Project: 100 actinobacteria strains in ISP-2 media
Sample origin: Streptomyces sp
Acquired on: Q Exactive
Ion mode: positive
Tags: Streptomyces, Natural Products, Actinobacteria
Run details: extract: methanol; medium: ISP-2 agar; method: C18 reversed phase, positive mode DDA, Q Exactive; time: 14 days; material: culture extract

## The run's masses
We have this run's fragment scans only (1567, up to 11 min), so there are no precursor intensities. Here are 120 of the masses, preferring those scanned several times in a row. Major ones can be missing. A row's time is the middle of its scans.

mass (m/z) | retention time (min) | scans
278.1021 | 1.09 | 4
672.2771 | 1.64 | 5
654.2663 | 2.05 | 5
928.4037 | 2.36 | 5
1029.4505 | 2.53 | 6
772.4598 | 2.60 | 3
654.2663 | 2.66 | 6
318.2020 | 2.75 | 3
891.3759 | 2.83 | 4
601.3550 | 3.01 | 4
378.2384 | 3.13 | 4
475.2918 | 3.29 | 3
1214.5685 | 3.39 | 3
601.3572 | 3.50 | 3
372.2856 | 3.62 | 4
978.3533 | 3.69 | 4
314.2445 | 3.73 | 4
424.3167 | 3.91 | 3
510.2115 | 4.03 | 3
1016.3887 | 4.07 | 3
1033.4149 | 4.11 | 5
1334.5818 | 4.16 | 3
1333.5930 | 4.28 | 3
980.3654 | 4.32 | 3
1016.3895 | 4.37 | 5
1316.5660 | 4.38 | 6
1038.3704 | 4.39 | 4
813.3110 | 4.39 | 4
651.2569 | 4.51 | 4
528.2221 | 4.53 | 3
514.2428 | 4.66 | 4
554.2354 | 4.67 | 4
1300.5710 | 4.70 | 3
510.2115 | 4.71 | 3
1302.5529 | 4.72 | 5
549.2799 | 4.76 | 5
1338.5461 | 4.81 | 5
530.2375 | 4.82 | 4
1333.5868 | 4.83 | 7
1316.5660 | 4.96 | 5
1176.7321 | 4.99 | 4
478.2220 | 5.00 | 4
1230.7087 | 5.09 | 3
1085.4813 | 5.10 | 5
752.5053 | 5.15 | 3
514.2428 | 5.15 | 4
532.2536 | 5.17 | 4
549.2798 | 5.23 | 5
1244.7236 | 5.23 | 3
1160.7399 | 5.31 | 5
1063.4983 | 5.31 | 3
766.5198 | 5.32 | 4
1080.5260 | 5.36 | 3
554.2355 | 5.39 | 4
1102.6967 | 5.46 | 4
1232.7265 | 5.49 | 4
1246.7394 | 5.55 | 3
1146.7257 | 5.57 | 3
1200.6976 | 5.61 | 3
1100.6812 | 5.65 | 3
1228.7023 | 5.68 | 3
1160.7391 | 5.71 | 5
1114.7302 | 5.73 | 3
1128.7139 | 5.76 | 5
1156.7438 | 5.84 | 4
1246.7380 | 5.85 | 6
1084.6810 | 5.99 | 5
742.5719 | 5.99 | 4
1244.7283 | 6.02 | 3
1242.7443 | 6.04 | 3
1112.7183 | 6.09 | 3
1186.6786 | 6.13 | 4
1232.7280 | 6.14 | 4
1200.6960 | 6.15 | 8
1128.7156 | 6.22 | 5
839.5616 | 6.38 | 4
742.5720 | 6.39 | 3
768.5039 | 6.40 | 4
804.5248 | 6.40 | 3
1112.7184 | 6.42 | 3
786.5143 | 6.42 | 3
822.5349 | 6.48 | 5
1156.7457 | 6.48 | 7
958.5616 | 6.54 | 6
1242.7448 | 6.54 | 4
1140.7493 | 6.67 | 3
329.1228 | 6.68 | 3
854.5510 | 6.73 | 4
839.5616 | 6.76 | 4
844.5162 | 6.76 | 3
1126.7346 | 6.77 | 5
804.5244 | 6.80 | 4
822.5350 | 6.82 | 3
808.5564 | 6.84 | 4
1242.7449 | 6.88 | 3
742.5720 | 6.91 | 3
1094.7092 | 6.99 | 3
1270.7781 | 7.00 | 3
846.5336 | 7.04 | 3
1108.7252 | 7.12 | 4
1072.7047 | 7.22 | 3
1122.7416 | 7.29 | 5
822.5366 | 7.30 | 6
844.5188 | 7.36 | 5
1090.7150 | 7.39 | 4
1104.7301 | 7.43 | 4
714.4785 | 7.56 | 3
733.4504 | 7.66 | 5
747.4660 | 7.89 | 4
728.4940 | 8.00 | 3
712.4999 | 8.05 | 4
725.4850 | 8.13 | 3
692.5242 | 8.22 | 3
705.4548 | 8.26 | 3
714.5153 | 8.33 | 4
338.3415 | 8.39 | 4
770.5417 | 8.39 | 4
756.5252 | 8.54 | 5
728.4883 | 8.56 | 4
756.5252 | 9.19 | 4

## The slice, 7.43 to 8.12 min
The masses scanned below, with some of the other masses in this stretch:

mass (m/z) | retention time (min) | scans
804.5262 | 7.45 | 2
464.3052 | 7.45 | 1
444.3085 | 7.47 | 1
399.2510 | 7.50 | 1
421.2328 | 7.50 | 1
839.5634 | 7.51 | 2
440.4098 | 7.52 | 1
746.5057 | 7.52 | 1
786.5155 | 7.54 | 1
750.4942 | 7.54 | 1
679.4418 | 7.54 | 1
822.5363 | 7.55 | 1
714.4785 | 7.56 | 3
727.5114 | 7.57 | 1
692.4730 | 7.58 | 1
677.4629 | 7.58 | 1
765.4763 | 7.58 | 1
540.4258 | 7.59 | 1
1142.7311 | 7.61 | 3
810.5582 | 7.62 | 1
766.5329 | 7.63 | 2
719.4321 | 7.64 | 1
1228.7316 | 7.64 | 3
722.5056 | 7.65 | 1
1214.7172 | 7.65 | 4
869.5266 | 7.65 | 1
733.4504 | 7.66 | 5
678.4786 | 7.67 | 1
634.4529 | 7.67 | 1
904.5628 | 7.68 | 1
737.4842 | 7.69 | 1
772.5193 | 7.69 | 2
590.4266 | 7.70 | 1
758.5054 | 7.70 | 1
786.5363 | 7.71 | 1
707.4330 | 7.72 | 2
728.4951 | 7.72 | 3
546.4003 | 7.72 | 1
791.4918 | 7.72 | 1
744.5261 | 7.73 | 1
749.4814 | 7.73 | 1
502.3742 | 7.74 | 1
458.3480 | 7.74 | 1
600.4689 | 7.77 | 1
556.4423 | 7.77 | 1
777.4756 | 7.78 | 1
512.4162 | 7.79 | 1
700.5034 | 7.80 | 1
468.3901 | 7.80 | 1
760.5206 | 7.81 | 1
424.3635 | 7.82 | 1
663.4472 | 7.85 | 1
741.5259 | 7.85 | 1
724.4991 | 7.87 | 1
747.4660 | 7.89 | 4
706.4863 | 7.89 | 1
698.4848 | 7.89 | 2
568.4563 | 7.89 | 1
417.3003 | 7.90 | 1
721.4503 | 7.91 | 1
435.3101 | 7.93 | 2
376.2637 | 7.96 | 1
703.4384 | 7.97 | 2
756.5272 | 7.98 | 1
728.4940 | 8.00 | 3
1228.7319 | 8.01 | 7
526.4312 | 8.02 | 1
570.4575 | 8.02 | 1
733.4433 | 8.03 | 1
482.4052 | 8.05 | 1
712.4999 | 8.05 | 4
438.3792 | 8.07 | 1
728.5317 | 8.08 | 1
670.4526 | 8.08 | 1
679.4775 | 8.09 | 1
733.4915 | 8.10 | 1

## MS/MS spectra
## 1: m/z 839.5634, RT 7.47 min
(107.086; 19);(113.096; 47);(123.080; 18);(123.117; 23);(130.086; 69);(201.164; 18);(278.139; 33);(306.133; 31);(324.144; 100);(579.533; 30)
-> Low-mass fragments fit 130.086 C6H12NO2+, 123.117 C9H15+, 123.080 C8H11O+, 113.096 C7H13O+, 107.086 C8H11+.

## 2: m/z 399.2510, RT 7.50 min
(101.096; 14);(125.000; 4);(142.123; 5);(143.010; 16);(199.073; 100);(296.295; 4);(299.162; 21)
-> Neutral formula C18H39O7P ([M+H]+); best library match Tri(butoxyethyl)phosphate, SMILES CCCCOCCOP(=O)(OCCOCCCC)OCCOCCCC. Class: Organic acids and derivatives > Organic phosphoric acids and derivatives.
Annotated peaks:
  m/z 125.000 C2H6O4P+
  m/z 143.010 C2H8O5P+
  m/z 199.073 C6H16O5P+
  m/z 299.162 C12H28O6P+ from *OP(=O)(OCCOCCCC)OCCOCCCC

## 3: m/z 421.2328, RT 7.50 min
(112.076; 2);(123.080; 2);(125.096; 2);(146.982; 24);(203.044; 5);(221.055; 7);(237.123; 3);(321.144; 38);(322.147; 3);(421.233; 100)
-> Elutes with scan 2, and together they fit one molecule, C18H39O7P, as [M+H]+ there and [M+Na]+ here. So this ion is probably C18H39NaO7P+.
Annotated peaks:
  m/z 123.080 C8H11O+
  m/z 125.096 C8H13O+
  m/z 146.982 C2H5NaO4P+
  m/z 203.044 C6H13NaO4P+
  m/z 221.055 C6H15NaO5P+
  m/z 321.144 C12H27NaO6P+
  m/z 421.233 C18H39NaO7P+ (precursor)
Possible structures for C18H39O7P [M+Na]+ (probability):
  Tri(butoxyethyl)phosphate, CCCCOCCOP(=O)(OCCOCCCC)OCCOCCCC, p=0.17
  none of these, p=0.83

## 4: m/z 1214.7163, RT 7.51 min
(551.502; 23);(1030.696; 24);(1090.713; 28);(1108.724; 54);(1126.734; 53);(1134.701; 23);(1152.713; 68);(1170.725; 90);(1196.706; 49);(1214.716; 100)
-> [M+H]+ of C61H103N3O21; a weak lead is Malonylniphimycin, CNC(=N)NCCCC=CCCCC(C)CC(C)C1OC(=O)C(C)C(O)C=CC(C)C(O)CC(O)C(C)C(O)CCC(C)C(O)CC2(O)OC(CC(OC(=O)CC(=O)O)CC(O)CC(O)CC(O)C=CC=CC1C)CC(OC(=O)CC(=O)O)C2O or something close to it. (p = 0.52).
Annotated peaks:
  m/z 1030.696 C57H96N3O13+
  m/z 1090.713 C59H100N3O15+
  m/z 1108.724 C59H102N3O16+
  m/z 1126.734 C59H104N3O17+
  m/z 1152.713 C60H102N3O18+
  m/z 1170.725 C60H104N3O19+
  m/z 1196.706 C61H102N3O20+
  m/z 1214.716 C61H104N3O21+ (precursor)
Possible structures for C61H103N3O21 [M+H]+ (probability):
  Malonylniphimycin, CNC(=N)NCCCC=CCCCC(C)CC(C)C1OC(=O)C(C)C(O)C=CC(C)C(O)CC(O)C(C)C(O)CCC(C)C(O)CC2(O)OC(CC(OC(=O)CC(=O)O)CC(O)CC(O)CC(O)C=CC=CC1C)CC(OC(=O)CC(=O)O)C2O, p=0.18
  none of these, p=0.82

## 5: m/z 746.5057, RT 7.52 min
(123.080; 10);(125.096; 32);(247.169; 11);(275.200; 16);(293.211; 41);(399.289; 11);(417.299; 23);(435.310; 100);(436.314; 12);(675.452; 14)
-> Low-mass fragments fit 125.096 C8H13O+, 123.080 C8H11O+.

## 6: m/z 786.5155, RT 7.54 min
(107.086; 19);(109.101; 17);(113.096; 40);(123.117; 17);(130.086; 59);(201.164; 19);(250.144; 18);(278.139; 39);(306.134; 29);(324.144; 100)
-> Low-mass fragments fit 130.086 C6H12NO2+, 123.117 C9H15+, 113.096 C7H13O+, 109.101 C8H13+, 107.086 C8H11+.

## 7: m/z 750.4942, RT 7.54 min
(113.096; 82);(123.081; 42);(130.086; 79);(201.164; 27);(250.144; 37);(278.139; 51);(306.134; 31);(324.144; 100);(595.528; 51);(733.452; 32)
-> Best ion formula, uncertain: C45H68NO8+. (p = 0.65).
Annotated peaks:
  m/z 113.096 C7H13O+
  m/z 123.081 C8H11O+
  m/z 130.086 C6H12NO2+
  m/z 201.164 C15H21+
  m/z 250.144 C14H20NO3+
  m/z 278.139 C15H20NO4+
  m/z 306.134 C16H20NO5+
  m/z 324.144 C16H22NO6+

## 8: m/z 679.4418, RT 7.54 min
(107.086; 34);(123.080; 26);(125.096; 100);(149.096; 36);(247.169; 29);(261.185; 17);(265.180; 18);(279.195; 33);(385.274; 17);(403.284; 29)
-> Best ion formula, uncertain: C38H63O10+. (p = 0.76).
Annotated peaks:
  m/z 107.086 C8H11+
  m/z 123.080 C8H11O+
  m/z 125.096 C8H13O+
  m/z 149.096 C10H13O+
  m/z 247.169 C16H23O2+
  m/z 261.185 C17H25O2+
  m/z 265.180 C16H25O3+
  m/z 279.195 C17H27O3+
  m/z 385.274 C25H37O3+
  m/z 403.284 C25H39O4+
Possible structures for C38H62O10 [M+H]+ (probability):
  C=C(C)C(O)C(O)CC(C)C1CCC23CC12CCC1C2(C)CCC(OC(C)=O)C(C)(C)C2CC(OC2OC(CO)C(O)C(O)C2O)C13C, p=0.15
  none of these, p=0.85

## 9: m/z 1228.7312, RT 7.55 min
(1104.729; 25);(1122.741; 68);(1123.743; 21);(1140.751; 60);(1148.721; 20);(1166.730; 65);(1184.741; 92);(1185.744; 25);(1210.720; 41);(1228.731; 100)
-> Likely formula C62H105N3O21 ([M+H]+, ion C62H106N3O21+). (p = 0.90). Likely class: Carboxylic acids and derivatives.
Annotated peaks:
  m/z 1104.729 C60H102N3O15+
  m/z 1122.741 C60H104N3O16+
  m/z 1140.751 C60H106N3O17+
  m/z 1148.721 C61H102N3O17+
  m/z 1166.730 C61H104N3O18+
  m/z 1184.741 C61H106N3O19+
  m/z 1210.720 C62H104N3O20+
  m/z 1228.731 C62H106N3O21+ (precursor)
Possible structures for C62H105N3O21 [M+H]+ (probability):
  19-O-malonylniphimycin, CNC(=N)NCCCC=CCCCC(C)CC(C)C1OC(=O)C(C)C(O)C=CC(C)C(O)CC(O)C(C)C(O)CCC(C)C(O)CC2(O)OC(CC(OC(=O)CC(=O)O)CC(O)CC(O)C(C)C(O)C=CC=CC1C)CC(OC(=O)CC(=O)O)C2O, p=0.16
  Niphimycin D, CN=C(N)NCCCC=CCCCC(C)CC(C)C1OC(=O)C(C)C(O)C=CC(C)C(O)CC(O)C(C)C(O)CCC(C)C(O)CC2(O)OC(CC(O)CC(OC(=O)CC(=O)O)CC(O)C(C)C(O)C=CC=CC1C)CC(OC(=O)CC(=O)O)C2O, p=0.09
  Niphimycin E, CNC(=N)NCCCC=CCCCC(C)CC(C)C1OC(=O)C(C)C(O)C=CC(C)C(O)CC(O)C(C)C(O)CCC(C)C(OC(=O)CC(=O)O)CC2(O)OC(CC(OC(=O)CC(=O)O)CC(O)CC(O)C(C)C(O)C=CC=CC1C)CC(O)C2O, p=0.04
  CNC(=N)NCCCC=CCCCC(C)CC(C)C1OC(=O)C(C)C(O)C=CC(C)C(O)CC(O)C(C)C(O)CCC(C)C(O)CC2(O)OC(CC(OC(=O)CC(=O)O)CC(O)CC(O)C(C)C(O)C=CC=CC1C)CC(O)C2OC(=O)CC(=O)O, p=0.03
  none of these, p=0.68

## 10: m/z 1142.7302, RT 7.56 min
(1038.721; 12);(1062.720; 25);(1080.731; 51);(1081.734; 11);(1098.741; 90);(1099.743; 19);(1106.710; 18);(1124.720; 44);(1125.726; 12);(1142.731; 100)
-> [M+H]+ of C59H103N3O18; a weak lead is Niphimycin, CNC(=N)NCCCC=CCCCC(C)CC(C)C1OC(=O)C(C)C(O)C=CC(C)C(O)CC(O)C(C)C(O)CCC(C)C(O)CC2(O)OC(CC(OC(=O)CC(=O)O)CC(O)CC(O)C(C)C(O)C=CC=CC1C)CC(O)C2O or something close to it. (p = 0.52). Likely class: Macrolides and analogues.
Annotated peaks:
  m/z 1038.721 C56H100N3O14+
  m/z 1062.720 C58H100N3O14+
  m/z 1080.731 C58H102N3O15+
  m/z 1098.741 C58H104N3O16+
  m/z 1106.710 C59H100N3O16+
  m/z 1124.720 C59H102N3O17+
  m/z 1142.731 C59H104N3O18+ (precursor)
Possible structures for C59H103N3O18 [M+H]+ (probability):
  Niphimycin, CNC(=N)NCCCC=CCCCC(C)CC(C)C1OC(=O)C(C)C(O)C=CC(C)C(O)CC(O)C(C)C(O)CCC(C)C(O)CC2(O)OC(CC(OC(=O)CC(=O)O)CC(O)CC(O)C(C)C(O)C=CC=CC1C)CC(O)C2O, p=0.25
  Scopafungin, CC(CCCC=CCCCN(C)C(=N)N)CC(C)C1OC(=O)C(C)C(O)C=CC(C)C(O)C(C)C(O)C(C)C(O)CCCC(O)CC2(O)OC(CC(OC(=O)CC(=O)O)CC(O)CC(O)C(C)C(O)C=CC=CC1C)CC(O)C2O, p=0.21
  niphimycin C, CN=C(N)NCCCC=CCCCC(C)CC(C)C1OC(=O)C(C)C(O)C=CC(C)C(O)CC(O)C(C)C(O)CCC(C)C(O)CC2(O)OC(CC(O)CC(OC(=O)CC(=O)O)CC(O)C(C)C(O)C=CC=CC1C)CC(O)C2O, p=0.11
  none of these, p=0.43

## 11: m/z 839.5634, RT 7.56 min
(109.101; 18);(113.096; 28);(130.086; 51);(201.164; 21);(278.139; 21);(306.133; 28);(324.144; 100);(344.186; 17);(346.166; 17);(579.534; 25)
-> Low-mass fragments fit 130.086 C6H12NO2+, 113.096 C7H13O+, 109.101 C8H13+.

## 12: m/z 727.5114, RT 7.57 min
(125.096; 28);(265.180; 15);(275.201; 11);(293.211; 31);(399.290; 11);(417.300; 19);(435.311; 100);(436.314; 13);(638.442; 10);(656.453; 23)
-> Low-mass fragments fit 125.096 C8H13O+.

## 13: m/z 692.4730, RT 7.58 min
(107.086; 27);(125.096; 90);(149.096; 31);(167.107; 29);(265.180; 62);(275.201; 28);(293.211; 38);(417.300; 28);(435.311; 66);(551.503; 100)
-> Best ion formula, uncertain: C39H66NO9+. (p = 0.60).
Annotated peaks:
  m/z 107.086 C8H11+
  m/z 125.096 C8H13O+
  m/z 149.096 C10H13O+
  m/z 167.107 C10H15O2+
  m/z 265.180 C16H25O3+
  m/z 275.201 C18H27O2+
  m/z 293.211 C18H29O3+
  m/z 417.300 C26H41O4+
  m/z 435.311 C26H43O5+

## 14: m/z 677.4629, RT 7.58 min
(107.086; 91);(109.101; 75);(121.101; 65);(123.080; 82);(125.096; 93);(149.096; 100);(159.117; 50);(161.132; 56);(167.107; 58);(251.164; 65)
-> Low-mass fragments fit 167.107 C10H15O2+, 161.132 C12H17+, 159.117 C12H15+, 149.096 C10H13O+, 125.096 C8H13O+, 123.080 C8H11O+, 121.101 C9H13+, 109.101 C8H13+, 107.086 C8H11+. Tentative formulas, best first: C39H65O9+ 0.49.

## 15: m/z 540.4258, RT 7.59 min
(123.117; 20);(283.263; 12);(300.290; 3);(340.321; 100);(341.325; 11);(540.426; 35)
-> Ion formula C31H58NO6+; adduct and structure open. (p = 0.96).
Annotated peaks:
  m/z 123.117 C9H15+
  m/z 283.263 C18H35O2+
  m/z 340.321 C21H42NO2+
  m/z 540.426 C31H58NO6+ (precursor)

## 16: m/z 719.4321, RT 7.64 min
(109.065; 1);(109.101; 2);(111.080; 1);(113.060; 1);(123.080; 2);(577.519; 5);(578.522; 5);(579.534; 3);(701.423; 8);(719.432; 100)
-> Likely formula C38H64O11 ([M+Na]+, ion C38H64NaO11+). This ion alone may not settle the call. (p = 0.78).
Annotated peaks:
  m/z 109.065 C7H9O+
  m/z 109.101 C8H13+
  m/z 111.080 C7H11O+
  m/z 113.060 C6H9O2+
  m/z 123.080 C8H11O+
  m/z 701.423 C38H62NaO10+
  m/z 719.432 C38H64NaO11+ (precursor)

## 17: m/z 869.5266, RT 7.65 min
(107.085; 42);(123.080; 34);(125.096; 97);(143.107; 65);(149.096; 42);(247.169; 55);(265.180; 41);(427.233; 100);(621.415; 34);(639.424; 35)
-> Low-mass fragments fit 149.096 C10H13O+, 143.107 C8H15O2+, 125.096 C8H13O+, 123.080 C8H11O+, 107.085 C8H11+.

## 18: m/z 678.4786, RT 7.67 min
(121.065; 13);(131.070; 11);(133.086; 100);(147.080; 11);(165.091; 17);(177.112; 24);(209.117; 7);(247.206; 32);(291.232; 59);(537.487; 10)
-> Ion formula C35H68NO11+; adduct and structure open. (p = 0.96). Likely class: Phenol ethers.
Annotated peaks:
  m/z 121.065 C8H9O+
  m/z 131.070 C6H11O3+
  m/z 133.086 C6H13O3+
  m/z 147.080 C10H11O+
  m/z 165.091 C10H13O2+
  m/z 177.112 C8H17O4+
  m/z 209.117 C12H17O3+
  m/z 247.206 C17H27O+
  m/z 291.232 C19H31O2+
  m/z 537.487 C34H65O4+

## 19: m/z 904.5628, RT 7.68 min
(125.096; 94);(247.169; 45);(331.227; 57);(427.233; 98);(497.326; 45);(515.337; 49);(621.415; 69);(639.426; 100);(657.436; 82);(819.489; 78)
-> Best ion formula, uncertain: C46H82NO16+. (p = 0.58).
Annotated peaks:
  m/z 125.096 C8H13O+
  m/z 247.169 C16H23O2+
  m/z 331.227 C21H31O3+
  m/z 427.233 C22H35O8+
  m/z 497.326 C31H45O5+
  m/z 819.489 C45H71O13+

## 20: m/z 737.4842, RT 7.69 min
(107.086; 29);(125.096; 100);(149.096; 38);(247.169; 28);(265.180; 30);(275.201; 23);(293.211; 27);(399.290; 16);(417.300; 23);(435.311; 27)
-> Low-mass fragments fit 149.096 C10H13O+, 125.096 C8H13O+, 107.086 C8H11+. Tentative formulas, best first: C41H69O11+ 0.27; C42H65N4O7+ 0.09.

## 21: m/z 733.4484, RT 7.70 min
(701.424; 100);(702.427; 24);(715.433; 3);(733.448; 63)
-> Likely formula C39H66O11 ([M+Na]+, ion C39H66NaO11+). This ion alone may not settle the call. (p = 0.92).
Annotated peaks:
  m/z 701.424 C38H62NaO10+
  m/z 733.448 C39H66NaO11+ (precursor)

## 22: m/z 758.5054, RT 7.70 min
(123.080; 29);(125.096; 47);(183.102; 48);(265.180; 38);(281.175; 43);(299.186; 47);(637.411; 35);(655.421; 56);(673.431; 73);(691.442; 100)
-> Likely formula C40H68O12 ([M+NH4]+, ion C40H72NO12+). (p = 0.95).
Annotated peaks:
  m/z 123.080 C8H11O+
  m/z 125.096 C8H13O+
  m/z 183.102 C10H15O3+
  m/z 265.180 C16H25O3+
  m/z 281.175 C16H25O4+
  m/z 299.186 C16H27O5+
  m/z 655.421 C39H59O8+
  m/z 673.431 C39H61O9+
  m/z 691.442 C39H63O10+

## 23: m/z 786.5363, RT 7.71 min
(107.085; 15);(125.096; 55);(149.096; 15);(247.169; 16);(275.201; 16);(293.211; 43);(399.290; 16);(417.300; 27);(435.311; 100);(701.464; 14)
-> Best ion formula, uncertain: C42H76NO12+. This ion alone may not settle the call. (p = 0.81).
Annotated peaks:
  m/z 107.085 C8H11+
  m/z 125.096 C8H13O+
  m/z 149.096 C10H13O+
  m/z 247.169 C16H23O2+
  m/z 275.201 C18H27O2+
  m/z 293.211 C18H29O3+
  m/z 399.290 C26H39O3+
  m/z 417.300 C26H41O4+
  m/z 435.311 C26H43O5+
  m/z 701.464 C41H65O9+

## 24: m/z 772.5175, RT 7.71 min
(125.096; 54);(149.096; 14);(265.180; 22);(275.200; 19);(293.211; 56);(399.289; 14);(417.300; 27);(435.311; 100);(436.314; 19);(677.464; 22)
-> Low-mass fragments fit 149.096 C10H13O+, 125.096 C8H13O+.

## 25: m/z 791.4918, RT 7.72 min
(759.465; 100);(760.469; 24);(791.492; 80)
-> Best ion formula, uncertain: C42H72NaO12+. (p = 0.83).
Annotated peaks:
  m/z 759.465 C41H68NaO11+
  m/z 791.492 C42H72NaO12+ (precursor)

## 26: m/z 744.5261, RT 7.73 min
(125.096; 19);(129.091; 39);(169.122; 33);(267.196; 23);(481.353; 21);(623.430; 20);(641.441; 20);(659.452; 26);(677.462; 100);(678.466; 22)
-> Tentative formulas, best first: C40H74NO11+ 0.56. If C40H74NO11+: assigned ions: 677.462 C39H65O9+, 659.452 C39H63O8+, 641.441 C39H61O7+, 481.353 C28H49O6+, 267.196 C16H27O3+, 169.122 C10H17O2+, 129.091 C7H13O2+, 125.096 C8H13O+.

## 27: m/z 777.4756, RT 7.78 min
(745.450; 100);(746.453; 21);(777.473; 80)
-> Likely formula C41H70O12 ([M+Na]+, ion C41H70NaO12+). (p = 0.96).
Annotated peaks:
  m/z 745.450 C40H66NaO11+
  m/z 777.473 C41H70NaO12+ (precursor)

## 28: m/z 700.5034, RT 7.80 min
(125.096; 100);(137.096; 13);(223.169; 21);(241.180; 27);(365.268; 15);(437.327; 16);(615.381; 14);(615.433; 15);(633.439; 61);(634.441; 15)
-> Low-mass fragments fit 137.096 C9H13O+, 125.096 C8H13O+.

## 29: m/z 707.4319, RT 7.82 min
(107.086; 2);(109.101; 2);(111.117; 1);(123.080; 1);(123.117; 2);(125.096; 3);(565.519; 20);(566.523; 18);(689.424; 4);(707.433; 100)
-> Best ion formula, uncertain: C37H64NaO11+. This ion alone may not settle the call.

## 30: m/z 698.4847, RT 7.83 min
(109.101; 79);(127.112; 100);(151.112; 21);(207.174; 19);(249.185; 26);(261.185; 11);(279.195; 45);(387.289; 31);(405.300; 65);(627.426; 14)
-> Low-mass fragments fit 151.112 C10H15O+, 127.112 C8H15O+, 109.101 C8H13+. Tentative formulas, best first: C38H68NO10+ 0.32.

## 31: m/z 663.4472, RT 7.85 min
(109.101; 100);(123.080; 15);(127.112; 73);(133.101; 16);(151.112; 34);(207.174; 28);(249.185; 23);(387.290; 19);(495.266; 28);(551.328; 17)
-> Low-mass fragments fit 151.112 C10H15O+, 133.101 C10H13+, 127.112 C8H15O+, 123.080 C8H11O+, 109.101 C8H13+. Tentative formulas, best first: C38H63O9+ 0.34.

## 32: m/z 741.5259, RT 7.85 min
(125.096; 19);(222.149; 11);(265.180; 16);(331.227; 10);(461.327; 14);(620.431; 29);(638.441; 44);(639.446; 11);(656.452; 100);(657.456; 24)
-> Likely formula C40H69NO10 ([M+NH4]+, ion C40H73N2O10+). (p = 0.95).
Annotated peaks:
  m/z 125.096 C8H13O+
  m/z 222.149 C13H20NO2+
  m/z 265.180 C16H25O3+
  m/z 331.227 C21H31O3+
  m/z 461.327 C28H45O5+
  m/z 638.441 C39H60NO6+
  m/z 656.452 C39H62NO7+
Possible structures for C40H69NO10 [M+NH4]+ (probability):
  COC1CC(CC2CCC(C)C(C(C)C(N)=O)O2)OC2(OC(C)(C3CCC(C)(C4OC(C5OC(O)(CO)C(C)CC5C)CC4C)O3)CC2C)C1C (in silico), p=0.13
  COC1CC(CC(O)CCC(C)C=C(C)C(N)=O)OC2(OC(C)(C3CCC(C)(C4OC(C5OC(O)(CO)C(C)CC5C)CC4C)O3)CC2C)C1C (in silico), p=0.03
  none of these, p=0.84

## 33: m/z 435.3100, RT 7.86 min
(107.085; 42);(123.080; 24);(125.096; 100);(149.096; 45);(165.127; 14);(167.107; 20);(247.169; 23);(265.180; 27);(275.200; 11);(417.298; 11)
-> Ion formula C26H43O5+; adduct and structure open. (p = 0.95).
Annotated peaks:
  m/z 107.085 C8H11+
  m/z 123.080 C8H11O+
  m/z 125.096 C8H13O+
  m/z 149.096 C10H13O+
  m/z 165.127 C11H17O+
  m/z 167.107 C10H15O2+
  m/z 247.169 C16H23O2+
  m/z 265.180 C16H25O3+
  m/z 275.200 C18H27O2+

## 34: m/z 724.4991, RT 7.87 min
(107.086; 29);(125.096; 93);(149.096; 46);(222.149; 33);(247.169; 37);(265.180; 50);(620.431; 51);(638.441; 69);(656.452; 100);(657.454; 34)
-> Appears at about the same time as scan 32, and the two masses fit one molecule, C40H69NO10, as [M+NH4]+ there and [M+H]+ here. That would make the ion C40H70NO10+.
Annotated peaks:
  m/z 107.086 C8H11+
  m/z 125.096 C8H13O+
  m/z 149.096 C10H13O+
  m/z 222.149 C13H20NO2+
  m/z 247.169 C16H23O2+
  m/z 265.180 C16H25O3+
  m/z 620.431 C39H58NO5+
  m/z 638.441 C39H60NO6+
  m/z 656.452 C39H62NO7+

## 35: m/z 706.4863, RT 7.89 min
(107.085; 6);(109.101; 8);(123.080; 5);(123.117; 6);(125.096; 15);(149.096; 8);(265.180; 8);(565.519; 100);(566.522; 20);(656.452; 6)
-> Low-mass fragments fit 149.096 C10H13O+, 125.096 C8H13O+, 123.117 C9H15+, 123.080 C8H11O+, 109.101 C8H13+, 107.085 C8H11+.

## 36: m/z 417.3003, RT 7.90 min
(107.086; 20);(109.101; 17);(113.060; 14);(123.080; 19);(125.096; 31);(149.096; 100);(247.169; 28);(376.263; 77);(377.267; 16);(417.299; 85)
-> Ion formula C26H41O4+; adduct and structure open. A better scan would help confirm this. (p = 0.93).
Annotated peaks:
  m/z 107.086 C8H11+
  m/z 109.101 C8H13+
  m/z 113.060 C6H9O2+
  m/z 123.080 C8H11O+
  m/z 125.096 C8H13O+
  m/z 149.096 C10H13O+
  m/z 247.169 C16H23O2+
  m/z 417.299 C26H41O4+ (precursor)

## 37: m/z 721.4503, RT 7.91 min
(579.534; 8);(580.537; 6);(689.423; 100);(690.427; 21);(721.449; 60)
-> Best ion formula, uncertain: C38H66NaO11+. A better scan would help confirm this. (p = 0.82).
Annotated peaks:
  m/z 689.423 C37H62NaO10+
  m/z 721.449 C38H66NaO11+ (precursor)

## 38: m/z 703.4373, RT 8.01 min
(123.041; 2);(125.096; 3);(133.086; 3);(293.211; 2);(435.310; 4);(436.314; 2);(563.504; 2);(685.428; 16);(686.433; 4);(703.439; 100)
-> Neutral losses: H2O to 685.428. Low-mass fragments fit 133.086 C6H13O3+, 125.096 C8H13O+.

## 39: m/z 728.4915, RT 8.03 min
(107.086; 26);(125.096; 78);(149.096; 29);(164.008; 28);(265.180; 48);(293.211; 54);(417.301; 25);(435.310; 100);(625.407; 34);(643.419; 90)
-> Likely formula C39H66O11 ([M+NH4]+, ion C39H70NO11+). (p = 0.98).
Annotated peaks:
  m/z 107.086 C8H11+
  m/z 125.096 C8H13O+
  m/z 149.096 C10H13O+
  m/z 265.180 C16H25O3+
  m/z 293.211 C18H29O3+
  m/z 435.310 C26H43O5+
  m/z 643.419 C38H59O8+

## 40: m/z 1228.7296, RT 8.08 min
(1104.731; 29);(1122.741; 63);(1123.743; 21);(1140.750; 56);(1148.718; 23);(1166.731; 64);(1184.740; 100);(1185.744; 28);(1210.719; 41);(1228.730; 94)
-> Likely formula C62H105N3O21 ([M+H]+, ion C62H106N3O21+). (p = 0.90). Likely class: Carboxylic acids and derivatives.
Annotated peaks:
  m/z 1104.731 C60H102N3O15+
  m/z 1122.741 C60H104N3O16+
  m/z 1140.750 C60H106N3O17+
  m/z 1148.718 C61H102N3O17+
  m/z 1166.731 C61H104N3O18+
  m/z 1184.740 C61H106N3O19+
  m/z 1210.719 C62H104N3O20+
  m/z 1228.730 C62H106N3O21+ (precursor)
Possible structures for C62H105N3O21 [M+H]+ (probability):
  19-O-malonylniphimycin, CNC(=N)NCCCC=CCCCC(C)CC(C)C1OC(=O)C(C)C(O)C=CC(C)C(O)CC(O)C(C)C(O)CCC(C)C(O)CC2(O)OC(CC(OC(=O)CC(=O)O)CC(O)CC(O)C(C)C(O)C=CC=CC1C)CC(OC(=O)CC(=O)O)C2O, p=0.16
  Niphimycin D, CN=C(N)NCCCC=CCCCC(C)CC(C)C1OC(=O)C(C)C(O)C=CC(C)C(O)CC(O)C(C)C(O)CCC(C)C(O)CC2(O)OC(CC(O)CC(OC(=O)CC(=O)O)CC(O)C(C)C(O)C=CC=CC1C)CC(OC(=O)CC(=O)O)C2O, p=0.09
  Niphimycin E, CNC(=N)NCCCC=CCCCC(C)CC(C)C1OC(=O)C(C)C(O)C=CC(C)C(O)CC(O)C(C)C(O)CCC(C)C(OC(=O)CC(=O)O)CC2(O)OC(CC(OC(=O)CC(=O)O)CC(O)CC(O)C(C)C(O)C=CC=CC1C)CC(O)C2O, p=0.04
  CNC(=N)NCCCC=CCCCC(C)CC(C)C1OC(=O)C(C)C(O)C=CC(C)C(O)CC(O)C(C)C(O)CCC(C)C(O)CC2(O)OC(CC(OC(=O)CC(=O)O)CC(O)CC(O)C(C)C(O)C=CC=CC1C)CC(O)C2OC(=O)CC(=O)O, p=0.03
  none of these, p=0.68

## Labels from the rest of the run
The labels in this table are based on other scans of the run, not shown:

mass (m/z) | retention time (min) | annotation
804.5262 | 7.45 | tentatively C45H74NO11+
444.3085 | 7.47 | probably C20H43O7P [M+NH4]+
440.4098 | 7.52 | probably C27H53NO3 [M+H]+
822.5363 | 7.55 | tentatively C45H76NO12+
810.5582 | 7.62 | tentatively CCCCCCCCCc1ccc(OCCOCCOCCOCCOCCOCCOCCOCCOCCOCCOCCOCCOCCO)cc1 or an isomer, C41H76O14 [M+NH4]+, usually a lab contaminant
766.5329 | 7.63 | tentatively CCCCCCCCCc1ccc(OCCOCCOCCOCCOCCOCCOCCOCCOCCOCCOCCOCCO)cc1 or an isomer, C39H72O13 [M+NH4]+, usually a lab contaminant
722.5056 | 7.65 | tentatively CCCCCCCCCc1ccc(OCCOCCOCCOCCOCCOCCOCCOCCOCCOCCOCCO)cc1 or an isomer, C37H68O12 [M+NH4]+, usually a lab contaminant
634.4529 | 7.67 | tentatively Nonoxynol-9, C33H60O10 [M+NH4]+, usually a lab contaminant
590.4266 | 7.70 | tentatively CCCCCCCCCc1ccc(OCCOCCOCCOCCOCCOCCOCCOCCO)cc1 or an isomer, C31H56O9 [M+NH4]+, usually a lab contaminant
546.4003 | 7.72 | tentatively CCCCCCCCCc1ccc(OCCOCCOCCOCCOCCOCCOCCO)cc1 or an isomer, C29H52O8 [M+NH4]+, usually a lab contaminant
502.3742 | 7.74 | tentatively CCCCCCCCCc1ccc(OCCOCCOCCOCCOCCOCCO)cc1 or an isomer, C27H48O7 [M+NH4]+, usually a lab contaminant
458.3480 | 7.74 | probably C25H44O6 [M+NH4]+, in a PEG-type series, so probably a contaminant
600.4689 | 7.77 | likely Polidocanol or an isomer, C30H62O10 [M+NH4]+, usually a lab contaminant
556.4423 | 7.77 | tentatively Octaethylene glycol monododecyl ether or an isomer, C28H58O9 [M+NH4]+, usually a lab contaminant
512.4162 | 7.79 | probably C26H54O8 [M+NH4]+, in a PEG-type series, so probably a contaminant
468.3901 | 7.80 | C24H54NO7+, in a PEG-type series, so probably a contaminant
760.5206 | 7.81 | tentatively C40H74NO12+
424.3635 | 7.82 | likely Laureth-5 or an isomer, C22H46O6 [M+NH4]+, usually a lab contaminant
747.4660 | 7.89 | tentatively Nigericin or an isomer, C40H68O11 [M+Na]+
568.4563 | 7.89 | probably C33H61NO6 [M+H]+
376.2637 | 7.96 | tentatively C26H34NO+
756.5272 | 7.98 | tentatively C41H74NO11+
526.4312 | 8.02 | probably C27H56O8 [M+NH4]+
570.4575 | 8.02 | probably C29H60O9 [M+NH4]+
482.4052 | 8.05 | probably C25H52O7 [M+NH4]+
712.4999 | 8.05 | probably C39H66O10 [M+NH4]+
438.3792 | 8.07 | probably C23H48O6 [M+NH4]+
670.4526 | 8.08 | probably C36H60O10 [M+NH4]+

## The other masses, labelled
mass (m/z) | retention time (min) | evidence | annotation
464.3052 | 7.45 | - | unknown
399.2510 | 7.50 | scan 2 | putatively Tri(butoxyethyl)phosphate, C18H39O7P [M+H]+, usually a lab contaminant
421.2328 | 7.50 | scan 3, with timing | probably [M+Na]+ of the molecule that gives 399.2510 (putatively Tri(butoxyethyl)phosphate), usually a lab contaminant
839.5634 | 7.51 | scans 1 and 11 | unknown
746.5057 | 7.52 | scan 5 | unknown
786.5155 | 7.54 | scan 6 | unknown
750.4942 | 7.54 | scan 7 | tentatively C45H68NO8+
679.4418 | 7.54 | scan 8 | tentatively C38H63O10+
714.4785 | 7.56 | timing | probably [M+NH4]+ of the molecule that gives 719.4321 (C38H64O11)
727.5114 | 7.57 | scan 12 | unknown
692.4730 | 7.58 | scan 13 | tentatively C39H66NO9+
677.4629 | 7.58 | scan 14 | unknown
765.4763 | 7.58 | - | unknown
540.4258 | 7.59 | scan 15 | C31H58NO6+
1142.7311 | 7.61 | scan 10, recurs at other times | tentatively Niphimycin or an isomer, C59H103N3O18 [M+H]+ (perhaps background, or a peak's tail)
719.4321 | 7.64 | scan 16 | probably C38H64O11 [M+Na]+
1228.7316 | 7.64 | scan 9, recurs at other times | probably C62H105N3O21 [M+H]+ (perhaps background, or a peak's tail)
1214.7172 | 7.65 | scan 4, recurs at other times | tentatively Malonylniphimycin or an isomer, C61H103N3O21 [M+H]+ (perhaps background, or a peak's tail)
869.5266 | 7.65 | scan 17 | unknown
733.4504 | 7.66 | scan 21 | probably C39H66O11 [M+Na]+
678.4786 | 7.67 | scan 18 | C35H68NO11+, in a PEG-type series, so probably a contaminant
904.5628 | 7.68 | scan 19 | tentatively C46H82NO16+
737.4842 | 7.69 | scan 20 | unknown
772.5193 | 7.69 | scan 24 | unknown
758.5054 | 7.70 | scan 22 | probably C40H68O12 [M+NH4]+
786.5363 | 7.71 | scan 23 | tentatively C42H76NO12+
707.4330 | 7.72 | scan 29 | tentatively C37H64NaO11+
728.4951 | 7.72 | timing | probably [M+NH4]+ of the molecule that gives 733.4504 (C39H66O11)
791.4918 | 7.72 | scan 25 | tentatively C42H72NaO12+
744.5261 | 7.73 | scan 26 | unknown
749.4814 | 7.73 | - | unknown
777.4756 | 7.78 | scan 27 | probably C41H70O12 [M+Na]+
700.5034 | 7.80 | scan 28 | unknown
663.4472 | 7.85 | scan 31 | unknown
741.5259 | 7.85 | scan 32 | probably C40H69NO10 [M+NH4]+
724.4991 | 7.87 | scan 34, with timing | probably [M+H]+ of the molecule that gives 741.5259 (C40H69NO10)
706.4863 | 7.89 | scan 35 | unknown
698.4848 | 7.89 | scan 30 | unknown
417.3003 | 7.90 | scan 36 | probably C26H41O4+
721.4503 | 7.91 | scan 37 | tentatively C38H66NaO11+
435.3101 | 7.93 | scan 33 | C26H43O5+
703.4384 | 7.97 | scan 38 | unknown
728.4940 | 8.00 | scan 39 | probably C39H66O11 [M+NH4]+
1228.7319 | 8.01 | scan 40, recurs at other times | probably C62H105N3O21 [M+H]+ (perhaps background, or a peak's tail)
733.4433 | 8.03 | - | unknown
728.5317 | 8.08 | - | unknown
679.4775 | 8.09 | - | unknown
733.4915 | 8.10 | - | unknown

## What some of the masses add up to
- At 7.50 min, 2 masses probably come from one molecule, putatively Tri(butoxyethyl)phosphate (C18H39O7P), usually a lab contaminant: 399.2510 [M+H]+ and 421.2328 [M+Na]+.
- At 7.64 min, 2 masses probably come from one molecule, C38H64O11: 719.4321 [M+Na]+ and 714.4785 [M+NH4]+.
- At 7.66 min, 2 masses probably come from one molecule, C39H66O11: 733.4504 [M+Na]+ and 728.4951 [M+NH4]+.
- At 7.85 min, 2 masses probably come from one molecule, C40H69NO10: 741.5259 [M+NH4]+ and 724.4991 [M+H]+.